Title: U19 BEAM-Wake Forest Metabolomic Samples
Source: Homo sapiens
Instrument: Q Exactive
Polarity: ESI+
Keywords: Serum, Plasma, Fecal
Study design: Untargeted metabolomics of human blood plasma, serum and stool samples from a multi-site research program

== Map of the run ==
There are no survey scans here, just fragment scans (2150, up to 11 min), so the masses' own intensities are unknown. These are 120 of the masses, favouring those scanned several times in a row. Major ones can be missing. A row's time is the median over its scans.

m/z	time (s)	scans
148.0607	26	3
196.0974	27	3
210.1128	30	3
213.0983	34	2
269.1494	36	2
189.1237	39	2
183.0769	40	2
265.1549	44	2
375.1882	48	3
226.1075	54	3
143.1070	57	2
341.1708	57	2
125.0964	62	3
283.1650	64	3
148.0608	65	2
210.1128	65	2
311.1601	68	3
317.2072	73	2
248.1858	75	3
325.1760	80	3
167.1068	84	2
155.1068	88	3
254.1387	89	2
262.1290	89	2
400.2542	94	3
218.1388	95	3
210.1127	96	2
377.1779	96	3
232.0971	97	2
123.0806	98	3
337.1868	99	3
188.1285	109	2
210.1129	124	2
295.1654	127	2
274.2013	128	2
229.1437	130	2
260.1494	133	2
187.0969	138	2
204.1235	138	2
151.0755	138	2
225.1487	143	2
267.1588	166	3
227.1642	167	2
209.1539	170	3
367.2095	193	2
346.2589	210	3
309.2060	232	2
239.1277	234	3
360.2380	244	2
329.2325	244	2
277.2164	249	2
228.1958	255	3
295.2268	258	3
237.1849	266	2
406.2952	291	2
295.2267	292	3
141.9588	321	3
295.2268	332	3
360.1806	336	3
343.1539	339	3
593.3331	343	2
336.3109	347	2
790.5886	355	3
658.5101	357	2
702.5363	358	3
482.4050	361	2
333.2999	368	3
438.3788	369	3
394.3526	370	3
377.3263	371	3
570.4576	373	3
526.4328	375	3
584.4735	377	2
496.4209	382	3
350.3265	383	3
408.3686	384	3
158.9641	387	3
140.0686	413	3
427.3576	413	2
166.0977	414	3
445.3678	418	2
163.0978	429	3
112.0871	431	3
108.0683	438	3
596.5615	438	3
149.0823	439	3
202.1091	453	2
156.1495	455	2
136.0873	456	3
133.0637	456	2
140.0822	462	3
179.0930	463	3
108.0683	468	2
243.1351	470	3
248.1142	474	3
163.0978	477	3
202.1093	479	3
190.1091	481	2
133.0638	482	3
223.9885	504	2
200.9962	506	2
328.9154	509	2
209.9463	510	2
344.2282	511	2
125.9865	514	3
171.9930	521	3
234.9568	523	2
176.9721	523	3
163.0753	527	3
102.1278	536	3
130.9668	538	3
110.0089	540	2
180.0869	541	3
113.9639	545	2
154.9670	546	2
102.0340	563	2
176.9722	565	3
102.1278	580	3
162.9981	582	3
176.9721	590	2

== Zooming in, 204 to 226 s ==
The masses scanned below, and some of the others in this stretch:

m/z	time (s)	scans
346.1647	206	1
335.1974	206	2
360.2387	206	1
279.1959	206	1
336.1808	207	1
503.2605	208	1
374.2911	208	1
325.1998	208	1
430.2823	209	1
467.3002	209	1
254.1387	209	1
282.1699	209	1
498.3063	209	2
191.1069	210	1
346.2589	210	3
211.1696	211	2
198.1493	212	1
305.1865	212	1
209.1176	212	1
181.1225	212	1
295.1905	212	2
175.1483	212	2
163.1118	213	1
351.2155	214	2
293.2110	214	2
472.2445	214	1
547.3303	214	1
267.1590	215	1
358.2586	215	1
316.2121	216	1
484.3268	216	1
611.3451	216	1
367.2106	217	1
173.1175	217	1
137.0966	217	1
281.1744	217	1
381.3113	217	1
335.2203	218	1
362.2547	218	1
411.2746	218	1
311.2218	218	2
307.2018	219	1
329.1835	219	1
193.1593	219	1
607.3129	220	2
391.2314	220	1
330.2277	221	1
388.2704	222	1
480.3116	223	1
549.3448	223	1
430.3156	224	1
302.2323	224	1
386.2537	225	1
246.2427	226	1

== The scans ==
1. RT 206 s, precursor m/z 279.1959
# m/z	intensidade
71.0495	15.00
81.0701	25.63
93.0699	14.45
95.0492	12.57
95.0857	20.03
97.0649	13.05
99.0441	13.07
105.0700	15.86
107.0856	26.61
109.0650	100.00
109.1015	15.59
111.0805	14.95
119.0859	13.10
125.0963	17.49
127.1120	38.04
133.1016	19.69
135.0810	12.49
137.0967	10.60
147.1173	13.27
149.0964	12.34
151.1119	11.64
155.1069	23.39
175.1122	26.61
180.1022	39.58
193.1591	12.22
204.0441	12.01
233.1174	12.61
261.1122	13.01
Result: The ion is C17H27O3+. Estimated probability 0.99.
Peaks:
193.1591 = C13H21O+ (C4H6O2 lost)
175.1122 = C12H15O+
155.1069 = C9H15O2+
151.1119 = C10H15O+
149.0964 = C10H13O+
147.1173 = C11H15+
137.0967 = C9H13O+
135.0810 = C9H11O+
133.1016 = C10H13+
127.1120 = C8H15O+
125.0963 = C8H13O+
119.0859 = C9H11+
111.0805 = C7H11O+
109.1015 = C8H13+
109.0650 = C7H9O+
107.0856 = C8H11+
105.0700 = C8H9+
99.0441 = C5H7O2+
97.0649 = C6H9O+
95.0857 = C7H11+
95.0492 = C6H7O+
93.0699 = C7H9+
81.0701 = C6H9+
71.0495 = C4H7O+

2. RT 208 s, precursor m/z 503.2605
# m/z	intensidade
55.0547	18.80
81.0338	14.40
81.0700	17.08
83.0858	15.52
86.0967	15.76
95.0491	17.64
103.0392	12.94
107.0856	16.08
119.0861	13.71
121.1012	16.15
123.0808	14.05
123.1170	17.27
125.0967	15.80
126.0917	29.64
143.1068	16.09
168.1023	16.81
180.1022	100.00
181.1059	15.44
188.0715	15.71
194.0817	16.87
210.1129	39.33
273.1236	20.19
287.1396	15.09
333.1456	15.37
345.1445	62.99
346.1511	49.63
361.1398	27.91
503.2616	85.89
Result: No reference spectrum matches. No formula scored well. Small ions: 168.1023 C9H14NO2+, 143.1068 C8H15O2+, 126.0917 C7H12NO+, 125.0967 C8H13O+, 123.1170 C9H15+, 123.0808 C8H11O+, 121.1012 C9H13+, 119.0861 C9H11+, 107.0856 C8H11+, 103.0392 C4H7O3+, 95.0491 C6H7O+, 86.0967 C5H12N+, 83.0858 C6H11+, 81.0700 C6H9+, 81.0338 C5H5O+, 55.0547 C4H7+.

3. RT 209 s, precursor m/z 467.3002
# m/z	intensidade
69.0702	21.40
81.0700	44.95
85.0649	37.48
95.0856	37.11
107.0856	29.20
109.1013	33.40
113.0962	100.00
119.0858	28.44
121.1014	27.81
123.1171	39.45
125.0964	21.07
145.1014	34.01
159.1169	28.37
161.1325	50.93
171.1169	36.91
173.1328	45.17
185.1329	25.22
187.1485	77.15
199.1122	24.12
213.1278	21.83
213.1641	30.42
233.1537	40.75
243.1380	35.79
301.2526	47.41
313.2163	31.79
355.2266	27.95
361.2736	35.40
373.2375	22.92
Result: The ion is C26H43O7+. Estimated probability 0.92.
Peaks:
373.2375 = C23H33O4+
361.2736 = C23H37O3+
355.2266 = C23H31O3+
301.2526 = C21H33O+
243.1380 = C16H19O2+
233.1537 = C15H21O2+
213.1641 = C16H21+
213.1278 = C15H17O+
199.1122 = C14H15O+
187.1485 = C14H19+
185.1329 = C14H17+
173.1328 = C13H17+
171.1169 = C13H15+
161.1325 = C12H17+
159.1169 = C12H15+
145.1014 = C11H13+
125.0964 = C8H13O+
123.1171 = C9H15+
121.1014 = C9H13+
119.0858 = C9H11+
113.0962 = C7H13O+
109.1013 = C8H13+
107.0856 = C8H11+
95.0856 = C7H11+
85.0649 = C5H9O+
81.0700 = C6H9+
69.0702 = C5H9+

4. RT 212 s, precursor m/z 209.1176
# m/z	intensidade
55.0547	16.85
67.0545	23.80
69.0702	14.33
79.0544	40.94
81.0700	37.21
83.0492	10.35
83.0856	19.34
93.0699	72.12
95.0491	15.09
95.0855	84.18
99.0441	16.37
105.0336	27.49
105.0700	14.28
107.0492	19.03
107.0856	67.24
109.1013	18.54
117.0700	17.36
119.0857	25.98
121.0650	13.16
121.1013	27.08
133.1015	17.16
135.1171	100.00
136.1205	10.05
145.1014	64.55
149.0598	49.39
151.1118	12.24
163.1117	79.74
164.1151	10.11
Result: The ion is C12H17O3+. Estimated probability 1.00.
Peaks:
163.1117 = C11H15O+ (CH2O2 lost)
151.1118 = C10H15O+ (C2H2O2 lost)
149.0598 = C9H9O2+ (C3H8O lost)
145.1014 = C11H13+ (CH2O2 + H2O lost)
135.1171 = C10H15+ (C2H2O3 lost)
133.1015 = C10H13+ (C2H4O3 lost)
121.1013 = C9H13+ (C3H4O3 lost)
121.0650 = C8H9O+ (C4H8O2 lost)
119.0857 = C9H11+ (C3H6O3 lost)
117.0700 = C9H9+ (C3H8O3 lost)
109.1013 = C8H13+
107.0856 = C8H11+
107.0492 = C7H7O+
105.0700 = C8H9+
105.0336 = C7H5O+
99.0441 = C5H7O2+
95.0855 = C7H11+
95.0491 = C6H7O+
93.0699 = C7H9+
83.0856 = C6H11+
83.0492 = C5H7O+
81.0700 = C6H9+
79.0544 = C6H7+
69.0702 = C5H9+
67.0545 = C5H7+
55.0547 = C4H7+

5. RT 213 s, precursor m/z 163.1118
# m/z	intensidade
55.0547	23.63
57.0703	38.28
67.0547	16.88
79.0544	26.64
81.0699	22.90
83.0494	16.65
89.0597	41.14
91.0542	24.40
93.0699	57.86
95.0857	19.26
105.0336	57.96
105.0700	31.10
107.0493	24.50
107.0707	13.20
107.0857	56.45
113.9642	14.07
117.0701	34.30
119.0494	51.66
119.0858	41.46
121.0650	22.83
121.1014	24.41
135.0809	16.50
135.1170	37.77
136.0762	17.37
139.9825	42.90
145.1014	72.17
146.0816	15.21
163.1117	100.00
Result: The ion is C11H15O+. Estimated probability 1.00.
Peaks:
163.1117 = C11H15O+ precursor
145.1014 = C11H13+ (H2O lost)
135.1170 = C10H15+ (CO lost)
135.0809 = C9H11O+ (C2H4 lost)
121.1014 = C9H13+ (C2H2O lost)
121.0650 = C8H9O+ (C3H6 lost)
119.0858 = C9H11+ (C2H4O lost)
119.0494 = C8H7O+ (C3H8 lost)
117.0701 = C9H9+ (C2H6O lost)
107.0857 = C8H11+ (C3H4O lost)
107.0493 = C7H7O+ (C4H8 lost)
105.0700 = C8H9+ (C3H6O lost)
105.0336 = C7H5O+ (C4H10 lost)
95.0857 = C7H11+ (C4H4O lost)
93.0699 = C7H9+ (C4H6O lost)
91.0542 = C7H7+ (C4H8O lost)
83.0494 = C5H7O+ (C6H8 lost)
81.0699 = C6H9+ (C5H6O lost)
79.0544 = C6H7+ (C5H8O lost)
67.0547 = C5H7+ (C6H8O lost)
57.0703 = C4H9+
55.0547 = C4H7+

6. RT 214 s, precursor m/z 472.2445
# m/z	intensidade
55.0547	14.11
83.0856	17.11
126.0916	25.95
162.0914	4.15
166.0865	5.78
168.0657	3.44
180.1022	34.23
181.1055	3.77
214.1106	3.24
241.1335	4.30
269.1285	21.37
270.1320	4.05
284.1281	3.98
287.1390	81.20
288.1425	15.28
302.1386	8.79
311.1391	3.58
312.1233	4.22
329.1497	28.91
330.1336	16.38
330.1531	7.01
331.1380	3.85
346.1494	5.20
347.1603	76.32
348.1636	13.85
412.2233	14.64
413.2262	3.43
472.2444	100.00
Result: C25H34N3O6+; most likely C25H33N3O6 as [M+H]+. No structure assigned. Estimated probability 0.92.
Peaks:
472.2444 = C25H34N3O6+ precursor
412.2233 = C23H30N3O4+ (C2H4O2 lost)
347.1603 = C18H23N2O5+
330.1336 = C18H20NO5+
329.1497 = C18H21N2O4+
312.1233 = C18H18NO4+
311.1391 = C18H19N2O3+
302.1386 = C17H20NO4+
287.1390 = C16H19N2O3+
284.1281 = C17H18NO3+
269.1285 = C16H17N2O2+
241.1335 = C15H17N2O+
180.1022 = C10H14NO2+
168.0657 = C8H10NO3+
166.0865 = C9H12NO2+
162.0914 = C10H12NO+
126.0916 = C7H12NO+
83.0856 = C6H11+
55.0547 = C4H7+

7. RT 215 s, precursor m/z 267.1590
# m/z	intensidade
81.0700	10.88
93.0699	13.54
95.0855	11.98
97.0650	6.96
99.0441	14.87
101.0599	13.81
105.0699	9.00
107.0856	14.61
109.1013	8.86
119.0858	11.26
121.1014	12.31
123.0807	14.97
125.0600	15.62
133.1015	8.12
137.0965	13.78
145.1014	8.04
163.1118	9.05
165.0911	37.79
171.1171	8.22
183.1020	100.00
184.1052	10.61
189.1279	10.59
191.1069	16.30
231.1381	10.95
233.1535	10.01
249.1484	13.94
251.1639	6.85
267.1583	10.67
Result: The ion is C15H23O4+. Estimated probability 1.00.
Peaks:
267.1583 = C15H23O4+ precursor
249.1484 = C15H21O3+ (H2O lost)
231.1381 = C15H19O2+ (2 H2O lost)
191.1069 = C12H15O2+ (C3H8O2 lost)
189.1279 = C13H17O+ (C2H6O3 lost)
183.1020 = C10H15O3+ (C5H8O lost)
171.1171 = C13H15+
165.0911 = C10H13O2+
163.1118 = C11H15O+
145.1014 = C11H13+
137.0965 = C9H13O+
133.1015 = C10H13+
125.0600 = C7H9O2+
123.0807 = C8H11O+
121.1014 = C9H13+
119.0858 = C9H11+
109.1013 = C8H13+
107.0856 = C8H11+
105.0699 = C8H9+
101.0599 = C5H9O2+
99.0441 = C5H7O2+
97.0650 = C6H9O+
95.0855 = C7H11+
93.0699 = C7H9+
81.0700 = C6H9+

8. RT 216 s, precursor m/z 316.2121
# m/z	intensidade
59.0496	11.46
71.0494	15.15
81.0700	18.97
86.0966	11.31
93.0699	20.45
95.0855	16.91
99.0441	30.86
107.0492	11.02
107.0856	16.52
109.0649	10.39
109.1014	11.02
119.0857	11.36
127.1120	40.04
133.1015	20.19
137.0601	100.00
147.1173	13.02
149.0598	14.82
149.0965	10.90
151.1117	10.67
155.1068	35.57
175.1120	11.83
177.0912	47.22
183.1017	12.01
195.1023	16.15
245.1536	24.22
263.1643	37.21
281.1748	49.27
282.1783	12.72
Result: C16H30NO5+; most likely C16H26O5 as [M+NH4]+. No structure assigned. Estimated probability 0.95.
Peaks:
281.1748 = C16H25O4+ (H2O + NH3 lost)
263.1643 = C16H23O3+ (2 H2O + NH3 lost)
245.1536 = C16H21O2+
183.1017 = C10H15O3+
155.1068 = C9H15O2+
151.1117 = C10H15O+
149.0965 = C10H13O+
149.0598 = C9H9O2+
147.1173 = C11H15+
137.0601 = C8H9O2+
133.1015 = C10H13+
127.1120 = C8H15O+
119.0857 = C9H11+
109.1014 = C8H13+
109.0649 = C7H9O+
107.0856 = C8H11+
107.0492 = C7H7O+
99.0441 = C5H7O2+
95.0855 = C7H11+
93.0699 = C7H9+
81.0700 = C6H9+
71.0494 = C4H7O+
59.0496 = C3H7O+

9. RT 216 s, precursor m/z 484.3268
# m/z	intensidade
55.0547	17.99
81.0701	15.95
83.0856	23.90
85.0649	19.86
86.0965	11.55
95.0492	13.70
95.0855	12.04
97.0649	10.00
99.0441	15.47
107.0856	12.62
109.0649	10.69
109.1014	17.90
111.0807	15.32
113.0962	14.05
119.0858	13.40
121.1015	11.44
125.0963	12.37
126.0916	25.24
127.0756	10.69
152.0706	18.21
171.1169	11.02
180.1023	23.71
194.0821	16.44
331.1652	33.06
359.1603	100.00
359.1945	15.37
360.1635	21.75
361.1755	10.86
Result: Tentative composition C26H46NO7+. Estimated probability 0.57.
Peaks:
359.1945 = C17H29NO7+•
194.0821 = C10H12NO3+
180.1023 = C10H14NO2+
171.1169 = C13H15+
152.0706 = C8H10NO2+
127.0756 = C7H11O2+
126.0916 = C7H12NO+
125.0963 = C8H13O+
121.1015 = C9H13+
119.0858 = C9H11+
113.0962 = C7H13O+
111.0807 = C7H11O+
109.1014 = C8H13+
109.0649 = C7H9O+
107.0856 = C8H11+
99.0441 = C5H7O2+
97.0649 = C6H9O+
95.0855 = C7H11+
95.0492 = C6H7O+
86.0965 = C5H12N+
85.0649 = C5H9O+
83.0856 = C6H11+
81.0701 = C6H9+
55.0547 = C4H7+

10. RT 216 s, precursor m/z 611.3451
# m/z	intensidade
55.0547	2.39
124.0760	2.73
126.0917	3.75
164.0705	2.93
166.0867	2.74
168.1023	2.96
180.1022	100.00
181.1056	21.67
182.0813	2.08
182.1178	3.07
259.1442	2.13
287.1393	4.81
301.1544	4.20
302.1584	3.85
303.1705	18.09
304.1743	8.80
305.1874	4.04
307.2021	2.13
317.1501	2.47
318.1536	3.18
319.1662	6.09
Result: Tentative composition C33H47N4O7+. Estimated probability 0.88.
Peaks:
319.1662 = C17H23N2O4+
305.1874 = C17H25N2O3+
303.1705 = C17H23N2O3+
301.1544 = C17H21N2O3+
287.1393 = C16H19N2O3+
180.1022 = C10H14NO2+

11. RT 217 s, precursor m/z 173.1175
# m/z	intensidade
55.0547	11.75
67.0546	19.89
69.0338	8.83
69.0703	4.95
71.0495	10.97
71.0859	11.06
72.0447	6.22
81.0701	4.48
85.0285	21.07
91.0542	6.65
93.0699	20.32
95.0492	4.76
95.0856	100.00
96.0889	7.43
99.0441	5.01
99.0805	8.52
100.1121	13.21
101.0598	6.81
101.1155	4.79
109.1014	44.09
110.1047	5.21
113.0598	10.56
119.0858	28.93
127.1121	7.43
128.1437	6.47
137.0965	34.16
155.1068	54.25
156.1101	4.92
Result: C9H17O3+; most likely C9H16O3 as [M+H]+. No structure assigned. Estimated probability 0.84.
Peaks:
155.1068 = C9H15O2+ (H2O lost)
137.0965 = C9H13O+ (2 H2O lost)
127.1121 = C8H15O+ (CH2O2 lost)
119.0858 = C9H11+ (3 H2O lost)
113.0598 = C6H9O2+ (C3H8O lost)
109.1014 = C8H13+ (CH2O2 + H2O lost)
101.0598 = C5H9O2+ (C4H8O lost)
99.0805 = C6H11O+ (C3H6O2 lost)
99.0441 = C5H7O2+ (C4H10O lost)
95.0856 = C7H11+ (C2H6O3 lost)
95.0492 = C6H7O+
93.0699 = C7H9+
91.0542 = C7H7+
85.0285 = C4H5O2+ (C5H12O lost)
81.0701 = C6H9+ (C3H8O3 lost)
71.0859 = C5H11+
71.0495 = C4H7O+
69.0703 = C5H9+
69.0338 = C4H5O+
67.0546 = C5H7+
55.0547 = C4H7+

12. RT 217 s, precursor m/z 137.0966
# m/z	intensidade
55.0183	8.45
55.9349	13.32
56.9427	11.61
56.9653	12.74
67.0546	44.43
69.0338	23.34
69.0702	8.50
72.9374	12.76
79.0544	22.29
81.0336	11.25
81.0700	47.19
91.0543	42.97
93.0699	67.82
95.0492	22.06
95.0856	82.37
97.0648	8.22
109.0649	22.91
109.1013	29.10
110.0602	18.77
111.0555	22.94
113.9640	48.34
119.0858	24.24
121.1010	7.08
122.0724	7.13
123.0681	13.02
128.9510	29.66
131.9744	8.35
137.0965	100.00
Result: Appears at about the same time as scan 11, and the two masses fit one molecule, C9H16O3, as [M+H]+ there and [M+H-2H2O]+ here. So this ion is probably C9H13O+.
Peaks:
137.0965 = C9H13O+ precursor
119.0858 = C9H11+ (H2O lost)
109.1013 = C8H13+ (CO lost)
109.0649 = C7H9O+ (C2H4 lost)
97.0648 = C6H9O+ (C3H4 lost)
95.0856 = C7H11+ (C2H2O lost)
95.0492 = C6H7O+ (C3H6 lost)
93.0699 = C7H9+ (C2H4O lost)
91.0543 = C7H7+ (C2H6O lost)
81.0700 = C6H9+ (C3H4O lost)
81.0336 = C5H5O+ (C4H8 lost)
79.0544 = C6H7+ (C3H6O lost)
69.0702 = C5H9+ (C4H4O lost)
69.0338 = C4H5O+ (C5H8 lost)
67.0546 = C5H7+ (C4H6O lost)
55.0183 = C3H3O+ (C6H10 lost)

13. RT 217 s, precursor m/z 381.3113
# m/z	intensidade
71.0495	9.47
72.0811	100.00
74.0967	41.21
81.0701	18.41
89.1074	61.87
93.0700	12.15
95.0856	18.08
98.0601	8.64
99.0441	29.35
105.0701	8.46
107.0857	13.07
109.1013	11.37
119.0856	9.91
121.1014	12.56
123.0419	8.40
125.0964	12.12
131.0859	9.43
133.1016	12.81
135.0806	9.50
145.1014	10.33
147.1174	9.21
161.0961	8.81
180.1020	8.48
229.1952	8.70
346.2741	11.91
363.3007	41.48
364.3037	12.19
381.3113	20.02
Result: C22H41N2O3+; most likely C22H40N2O3 as [M+H]+. No structure assigned. Estimated probability 0.84.
Peaks:
381.3113 = C22H41N2O3+ precursor
363.3007 = C22H39N2O2+ (H2O lost)
346.2741 = C22H36NO2+ (H2O + NH3 lost)
180.1020 = C10H14NO2+
161.0961 = C11H13O+
147.1174 = C11H15+
145.1014 = C11H13+
135.0806 = C9H11O+
133.1016 = C10H13+
131.0859 = C10H11+
125.0964 = C8H13O+
121.1014 = C9H13+
119.0856 = C9H11+
109.1013 = C8H13+
107.0857 = C8H11+
105.0701 = C8H9+
99.0441 = C5H7O2+
98.0601 = C5H8NO+
95.0856 = C7H11+
93.0700 = C7H9+
89.1074 = C4H13N2+
81.0701 = C6H9+
74.0967 = C4H12N+
72.0811 = C4H10N+
71.0495 = C4H7O+

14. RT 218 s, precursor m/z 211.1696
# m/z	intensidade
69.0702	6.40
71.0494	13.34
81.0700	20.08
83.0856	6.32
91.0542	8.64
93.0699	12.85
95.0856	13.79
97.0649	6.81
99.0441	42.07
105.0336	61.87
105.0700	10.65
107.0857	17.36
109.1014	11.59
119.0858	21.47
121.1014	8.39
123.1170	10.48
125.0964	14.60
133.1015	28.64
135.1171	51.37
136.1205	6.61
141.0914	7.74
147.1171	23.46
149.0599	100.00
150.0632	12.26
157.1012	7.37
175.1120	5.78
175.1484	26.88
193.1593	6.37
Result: C13H23O2+; most likely C13H22O2 as [M+H]+. No structure assigned. Estimated probability 0.98.
Peaks:
193.1593 = C13H21O+ (H2O lost)
175.1484 = C13H19+ (2 H2O lost)
147.1171 = C11H15+
141.0914 = C8H13O2+ (C5H10 lost)
135.1171 = C10H15+ (C3H8O2 lost)
133.1015 = C10H13+
125.0964 = C8H13O+ (C5H10O lost)
123.1170 = C9H15+ (C4H8O2 lost)
121.1014 = C9H13+ (C4H10O2 lost)
109.1014 = C8H13+
107.0857 = C8H11+
105.0700 = C8H9+
99.0441 = C5H7O2+
97.0649 = C6H9O+
95.0856 = C7H11+
93.0699 = C7H9+
91.0542 = C7H7+
83.0856 = C6H11+
81.0700 = C6H9+
71.0494 = C4H7O+
69.0702 = C5H9+

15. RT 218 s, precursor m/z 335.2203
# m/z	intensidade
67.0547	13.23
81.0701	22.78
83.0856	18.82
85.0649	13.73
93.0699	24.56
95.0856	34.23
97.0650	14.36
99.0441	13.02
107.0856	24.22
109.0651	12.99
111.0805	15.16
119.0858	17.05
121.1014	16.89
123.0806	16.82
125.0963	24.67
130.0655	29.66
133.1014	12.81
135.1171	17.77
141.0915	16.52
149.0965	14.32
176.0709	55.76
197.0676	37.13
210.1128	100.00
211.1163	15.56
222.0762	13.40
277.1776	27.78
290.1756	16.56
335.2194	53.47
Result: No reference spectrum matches. No formula scored well. Small ions: 149.0965 C10H13O+, 141.0915 C8H13O2+, 135.1171 C10H15+, 133.1014 C10H13+, 130.0655 C9H8N+, 125.0963 C8H13O+, 123.0806 C8H11O+, 121.1014 C9H13+, 119.0858 C9H11+, 111.0805 C7H11O+, 109.0651 C7H9O+, 107.0856 C8H11+, 99.0441 C5H7O2+, 97.0650 C6H9O+, 95.0856 C7H11+, 93.0699 C7H9+, 85.0649 C5H9O+, 83.0856 C6H11+, 81.0701 C6H9+, 67.0547 C5H7+.

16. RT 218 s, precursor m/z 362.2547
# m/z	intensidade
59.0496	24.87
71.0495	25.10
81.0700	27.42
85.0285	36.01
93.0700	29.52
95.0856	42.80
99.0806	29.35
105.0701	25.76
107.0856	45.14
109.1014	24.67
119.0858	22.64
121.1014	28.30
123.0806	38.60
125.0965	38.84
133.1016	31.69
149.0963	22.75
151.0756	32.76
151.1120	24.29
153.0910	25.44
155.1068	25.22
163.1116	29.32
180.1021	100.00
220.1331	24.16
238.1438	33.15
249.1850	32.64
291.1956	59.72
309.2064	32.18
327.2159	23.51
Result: Elutes with scan 11, and the two masses fit one molecule, C9H16O3, as [M+H]+ there and [2M+NH4]+ here. So this ion is probably C18H36NO6+.
Peaks:
327.2159 = C18H31O5+ (H2O + NH3 lost)
309.2064 = C18H29O4+ (2 H2O + NH3 lost)
291.1956 = C18H27O3+
249.1850 = C16H25O2+
180.1021 = C10H14NO2+
163.1116 = C11H15O+
155.1068 = C9H15O2+
153.0910 = C9H13O2+
151.1120 = C10H15O+
151.0756 = C9H11O2+
149.0963 = C10H13O+
133.1016 = C10H13+
125.0965 = C8H13O+
123.0806 = C8H11O+
121.1014 = C9H13+
119.0858 = C9H11+
109.1014 = C8H13+
107.0856 = C8H11+
105.0701 = C8H9+
99.0806 = C6H11O+
95.0856 = C7H11+
93.0700 = C7H9+
85.0285 = C4H5O2+
81.0700 = C6H9+
71.0495 = C4H7O+
59.0496 = C3H7O+

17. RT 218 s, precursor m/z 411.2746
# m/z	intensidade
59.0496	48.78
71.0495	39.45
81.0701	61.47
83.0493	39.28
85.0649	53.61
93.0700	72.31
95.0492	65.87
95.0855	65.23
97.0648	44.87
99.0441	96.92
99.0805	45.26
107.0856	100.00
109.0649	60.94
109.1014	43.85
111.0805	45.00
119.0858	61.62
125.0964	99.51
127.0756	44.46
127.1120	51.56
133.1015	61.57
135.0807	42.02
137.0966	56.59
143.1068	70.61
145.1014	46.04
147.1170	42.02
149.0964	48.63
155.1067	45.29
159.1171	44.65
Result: The ion is C23H39O6+. This scan alone may not settle the call. Estimated probability 0.90.
Peaks:
159.1171 = C12H15+
155.1067 = C9H15O2+
149.0964 = C10H13O+
147.1170 = C11H15+
145.1014 = C11H13+
143.1068 = C8H15O2+
137.0966 = C9H13O+
135.0807 = C9H11O+
133.1015 = C10H13+
127.1120 = C8H15O+
127.0756 = C7H11O2+
125.0964 = C8H13O+
119.0858 = C9H11+
111.0805 = C7H11O+
109.1014 = C8H13+
109.0649 = C7H9O+
107.0856 = C8H11+
99.0805 = C6H11O+
99.0441 = C5H7O2+
97.0648 = C6H9O+
95.0855 = C7H11+
95.0492 = C6H7O+
93.0700 = C7H9+
85.0649 = C5H9O+
83.0493 = C5H7O+
81.0701 = C6H9+
71.0495 = C4H7O+
59.0496 = C3H7O+

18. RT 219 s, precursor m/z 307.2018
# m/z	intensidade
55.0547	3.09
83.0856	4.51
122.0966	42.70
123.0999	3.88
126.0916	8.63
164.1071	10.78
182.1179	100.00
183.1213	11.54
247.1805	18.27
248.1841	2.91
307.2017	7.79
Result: Tentative composition C17H27N2O3+. Estimated probability 0.51.
Peaks:
307.2017 = C17H27N2O3+ precursor
247.1805 = C15H23N2O+ (C2H4O2 lost)
182.1179 = C10H16NO2+
164.1071 = C10H14NO+
126.0916 = C7H12NO+
122.0966 = C8H12N+
83.0856 = C6H11+

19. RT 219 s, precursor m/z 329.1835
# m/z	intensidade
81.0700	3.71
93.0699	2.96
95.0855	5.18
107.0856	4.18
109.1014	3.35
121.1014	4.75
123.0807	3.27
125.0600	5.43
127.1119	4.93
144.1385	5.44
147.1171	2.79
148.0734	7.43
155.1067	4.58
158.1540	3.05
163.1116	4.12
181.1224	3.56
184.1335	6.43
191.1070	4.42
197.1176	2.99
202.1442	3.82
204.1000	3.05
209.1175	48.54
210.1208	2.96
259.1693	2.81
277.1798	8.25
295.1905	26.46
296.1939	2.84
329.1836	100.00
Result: Tentative composition C17H26N2NaO3+. Another ion of the same compound would help confirm this. Estimated probability 0.72.
Peaks:
329.1836 = C17H26N2NaO3+ precursor
277.1798 = C17H25O3+ (HN2Na lost)
259.1693 = C17H23O2+ (H3N2NaO lost)
209.1175 = C12H17O3+
204.1000 = C10H15NNaO2+
202.1442 = C10H20NO3+
197.1176 = C11H17O3+
191.1070 = C12H15O2+
184.1335 = C10H18NO2+
181.1224 = C11H17O2+
163.1116 = C11H15O+
158.1540 = C9H20NO+
155.1067 = C9H15O2+
148.0734 = C7H11NNaO+
147.1171 = C11H15+
144.1385 = C8H18NO+
127.1119 = C8H15O+
125.0600 = C7H9O2+
123.0807 = C8H11O+
121.1014 = C9H13+
109.1014 = C8H13+
107.0856 = C8H11+
95.0855 = C7H11+
93.0699 = C7H9+
81.0700 = C6H9+

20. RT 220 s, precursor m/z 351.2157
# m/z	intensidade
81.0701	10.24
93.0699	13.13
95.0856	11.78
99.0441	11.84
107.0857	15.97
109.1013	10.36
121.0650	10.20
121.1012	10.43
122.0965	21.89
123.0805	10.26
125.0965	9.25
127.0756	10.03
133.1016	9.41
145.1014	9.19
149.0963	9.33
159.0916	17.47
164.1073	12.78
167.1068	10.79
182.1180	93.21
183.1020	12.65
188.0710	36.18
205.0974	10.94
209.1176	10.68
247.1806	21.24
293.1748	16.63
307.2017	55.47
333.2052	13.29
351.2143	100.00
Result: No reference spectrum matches. No formula scored well. Losses from the precursor: H2O to 333.2052. Small ions: 164.1073 C10H14NO+, 159.0916 C10H11N2+, 149.0963 C10H13O+, 145.1014 C11H13+, 133.1016 C10H13+, 127.0756 C7H11O2+, 125.0965 C8H13O+, 123.0805 C8H11O+, 122.0965 C8H12N+, 121.1012 C9H13+, 121.0650 C8H9O+, 109.1013 C8H13+, 107.0857 C8H11+, 99.0441 C5H7O2+, 95.0856 C7H11+, 93.0699 C7H9+, 81.0701 C6H9+.

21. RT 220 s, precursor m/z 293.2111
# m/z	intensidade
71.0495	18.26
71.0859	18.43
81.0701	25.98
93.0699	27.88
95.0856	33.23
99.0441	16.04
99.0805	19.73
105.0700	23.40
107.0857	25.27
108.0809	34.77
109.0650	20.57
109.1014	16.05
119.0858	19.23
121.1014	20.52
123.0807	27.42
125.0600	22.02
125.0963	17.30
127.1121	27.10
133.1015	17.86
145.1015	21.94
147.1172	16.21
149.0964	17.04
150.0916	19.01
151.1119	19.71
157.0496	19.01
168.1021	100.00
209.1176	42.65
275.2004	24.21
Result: C18H29O3+; most likely C18H28O3 as [M+H]+. No structure assigned. Estimated probability 0.75.
Peaks:
275.2004 = C18H27O2+ (H2O lost)
209.1176 = C12H17O3+ (C6H12 lost)
151.1119 = C10H15O+
149.0964 = C10H13O+
147.1172 = C11H15+
145.1015 = C11H13+
133.1015 = C10H13+
127.1121 = C8H15O+
125.0963 = C8H13O+
125.0600 = C7H9O2+
123.0807 = C8H11O+
121.1014 = C9H13+
119.0858 = C9H11+
109.1014 = C8H13+
109.0650 = C7H9O+
107.0857 = C8H11+
105.0700 = C8H9+
99.0805 = C6H11O+
99.0441 = C5H7O2+
95.0856 = C7H11+
93.0699 = C7H9+
81.0701 = C6H9+
71.0859 = C5H11+
71.0495 = C4H7O+

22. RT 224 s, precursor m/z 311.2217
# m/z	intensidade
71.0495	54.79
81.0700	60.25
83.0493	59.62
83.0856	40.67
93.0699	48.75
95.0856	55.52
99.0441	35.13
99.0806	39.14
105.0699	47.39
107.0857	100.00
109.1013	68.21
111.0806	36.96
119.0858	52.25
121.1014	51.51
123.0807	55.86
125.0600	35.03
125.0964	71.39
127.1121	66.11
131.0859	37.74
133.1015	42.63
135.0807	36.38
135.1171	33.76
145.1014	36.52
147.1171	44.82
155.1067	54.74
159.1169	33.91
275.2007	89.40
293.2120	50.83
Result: The ion is C18H31O4+. Estimated probability 1.00.
Peaks:
293.2120 = C18H29O3+ (H2O lost)
275.2007 = C18H27O2+ (2 H2O lost)
159.1169 = C12H15+
155.1067 = C9H15O2+
147.1171 = C11H15+
145.1014 = C11H13+
135.1171 = C10H15+
135.0807 = C9H11O+
133.1015 = C10H13+
131.0859 = C10H11+
127.1121 = C8H15O+
125.0964 = C8H13O+
125.0600 = C7H9O2+
123.0807 = C8H11O+
121.1014 = C9H13+
119.0858 = C9H11+
111.0806 = C7H11O+
109.1013 = C8H13+
107.0857 = C8H11+
105.0699 = C8H9+
99.0806 = C6H11O+
99.0441 = C5H7O2+
95.0856 = C7H11+
93.0699 = C7H9+
83.0856 = C6H11+
83.0493 = C5H7O+
81.0700 = C6H9+
71.0495 = C4H7O+

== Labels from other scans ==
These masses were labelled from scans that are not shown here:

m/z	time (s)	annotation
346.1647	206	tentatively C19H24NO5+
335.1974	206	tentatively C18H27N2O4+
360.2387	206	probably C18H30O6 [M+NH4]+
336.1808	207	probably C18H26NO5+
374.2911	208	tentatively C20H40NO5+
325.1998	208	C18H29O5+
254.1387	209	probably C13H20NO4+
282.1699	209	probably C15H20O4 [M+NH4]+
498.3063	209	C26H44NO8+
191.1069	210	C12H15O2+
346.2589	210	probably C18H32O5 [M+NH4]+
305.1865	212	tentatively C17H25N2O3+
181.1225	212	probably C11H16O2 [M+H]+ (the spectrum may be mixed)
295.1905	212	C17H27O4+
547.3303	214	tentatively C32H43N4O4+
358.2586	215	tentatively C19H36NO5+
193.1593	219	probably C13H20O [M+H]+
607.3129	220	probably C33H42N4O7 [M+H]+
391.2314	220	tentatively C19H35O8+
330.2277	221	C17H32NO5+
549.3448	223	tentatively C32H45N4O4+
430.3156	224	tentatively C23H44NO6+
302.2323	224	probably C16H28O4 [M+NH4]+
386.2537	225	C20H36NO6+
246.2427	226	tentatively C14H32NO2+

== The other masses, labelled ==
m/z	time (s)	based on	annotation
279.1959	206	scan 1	C17H27O3+
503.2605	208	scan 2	no label
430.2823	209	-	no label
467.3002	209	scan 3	C26H43O7+
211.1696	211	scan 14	probably C13H22O2 [M+H]+
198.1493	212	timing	probably [M+NH4]+ of the molecule that gives 181.1225 (C11H16O2)
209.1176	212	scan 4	C12H17O3+
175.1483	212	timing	probably [M+H-2H2O]+ of the molecule that gives 211.1696 (C13H22O2)
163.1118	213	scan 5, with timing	probably [M+H-H2O]+ of the molecule that gives 181.1225 (C11H16O2)
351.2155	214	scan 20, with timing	probably [M+Na]+ of the molecule that gives 346.2589 (C18H32O5)
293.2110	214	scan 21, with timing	probably [M+H-2H2O]+ of the molecule that gives 346.2589 (C18H32O5)
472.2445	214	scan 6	probably C25H33N3O6 [M+H]+
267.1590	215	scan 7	C15H23O4+
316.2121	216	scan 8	probably C16H26O5 [M+NH4]+
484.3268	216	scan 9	tentatively C26H46NO7+
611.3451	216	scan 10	tentatively C33H47N4O7+
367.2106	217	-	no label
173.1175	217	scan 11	probably C9H16O3 [M+H]+
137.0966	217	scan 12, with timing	probably [M+H-2H2O]+ of the molecule that gives 173.1175 (C9H16O3)
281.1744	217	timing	probably [M+H-H2O]+ of the molecule that gives 316.2121 (C16H26O5)
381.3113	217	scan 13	probably C22H40N2O3 [M+H]+
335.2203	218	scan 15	no label
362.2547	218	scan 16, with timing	probably [2M+NH4]+ of the molecule that gives 173.1175 (C9H16O3)
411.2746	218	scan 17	probably C23H39O6+
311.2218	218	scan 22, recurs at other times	C18H31O4+ (perhaps background, or a peak's tail)
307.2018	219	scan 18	tentatively C17H27N2O3+
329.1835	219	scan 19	tentatively C17H26N2NaO3+
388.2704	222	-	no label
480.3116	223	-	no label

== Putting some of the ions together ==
- At 210 s, 3 masses probably come from one molecule, C18H32O5: 346.2589 [M+NH4]+, 351.2155 [M+Na]+ and 293.2110 [M+H-2H2O]+.
- At 211 s, 2 masses probably come from one molecule, C13H22O2: 211.1696 [M+H]+ and 175.1483 [M+H-2H2O]+.
- At 212 s, 3 masses probably come from one molecule, C11H16O2: 181.1225 [M+H]+, 198.1493 [M+NH4]+ and 163.1118 [M+H-H2O]+.
- At 216 s, 2 masses probably come from one molecule, C16H26O5: 316.2121 [M+NH4]+ and 281.1744 [M+H-H2O]+.
- At 217 s, 3 masses probably come from one molecule, C9H16O3: 173.1175 [M+H]+, 137.0966 [M+H-2H2O]+ and 362.2547 [2M+NH4]+.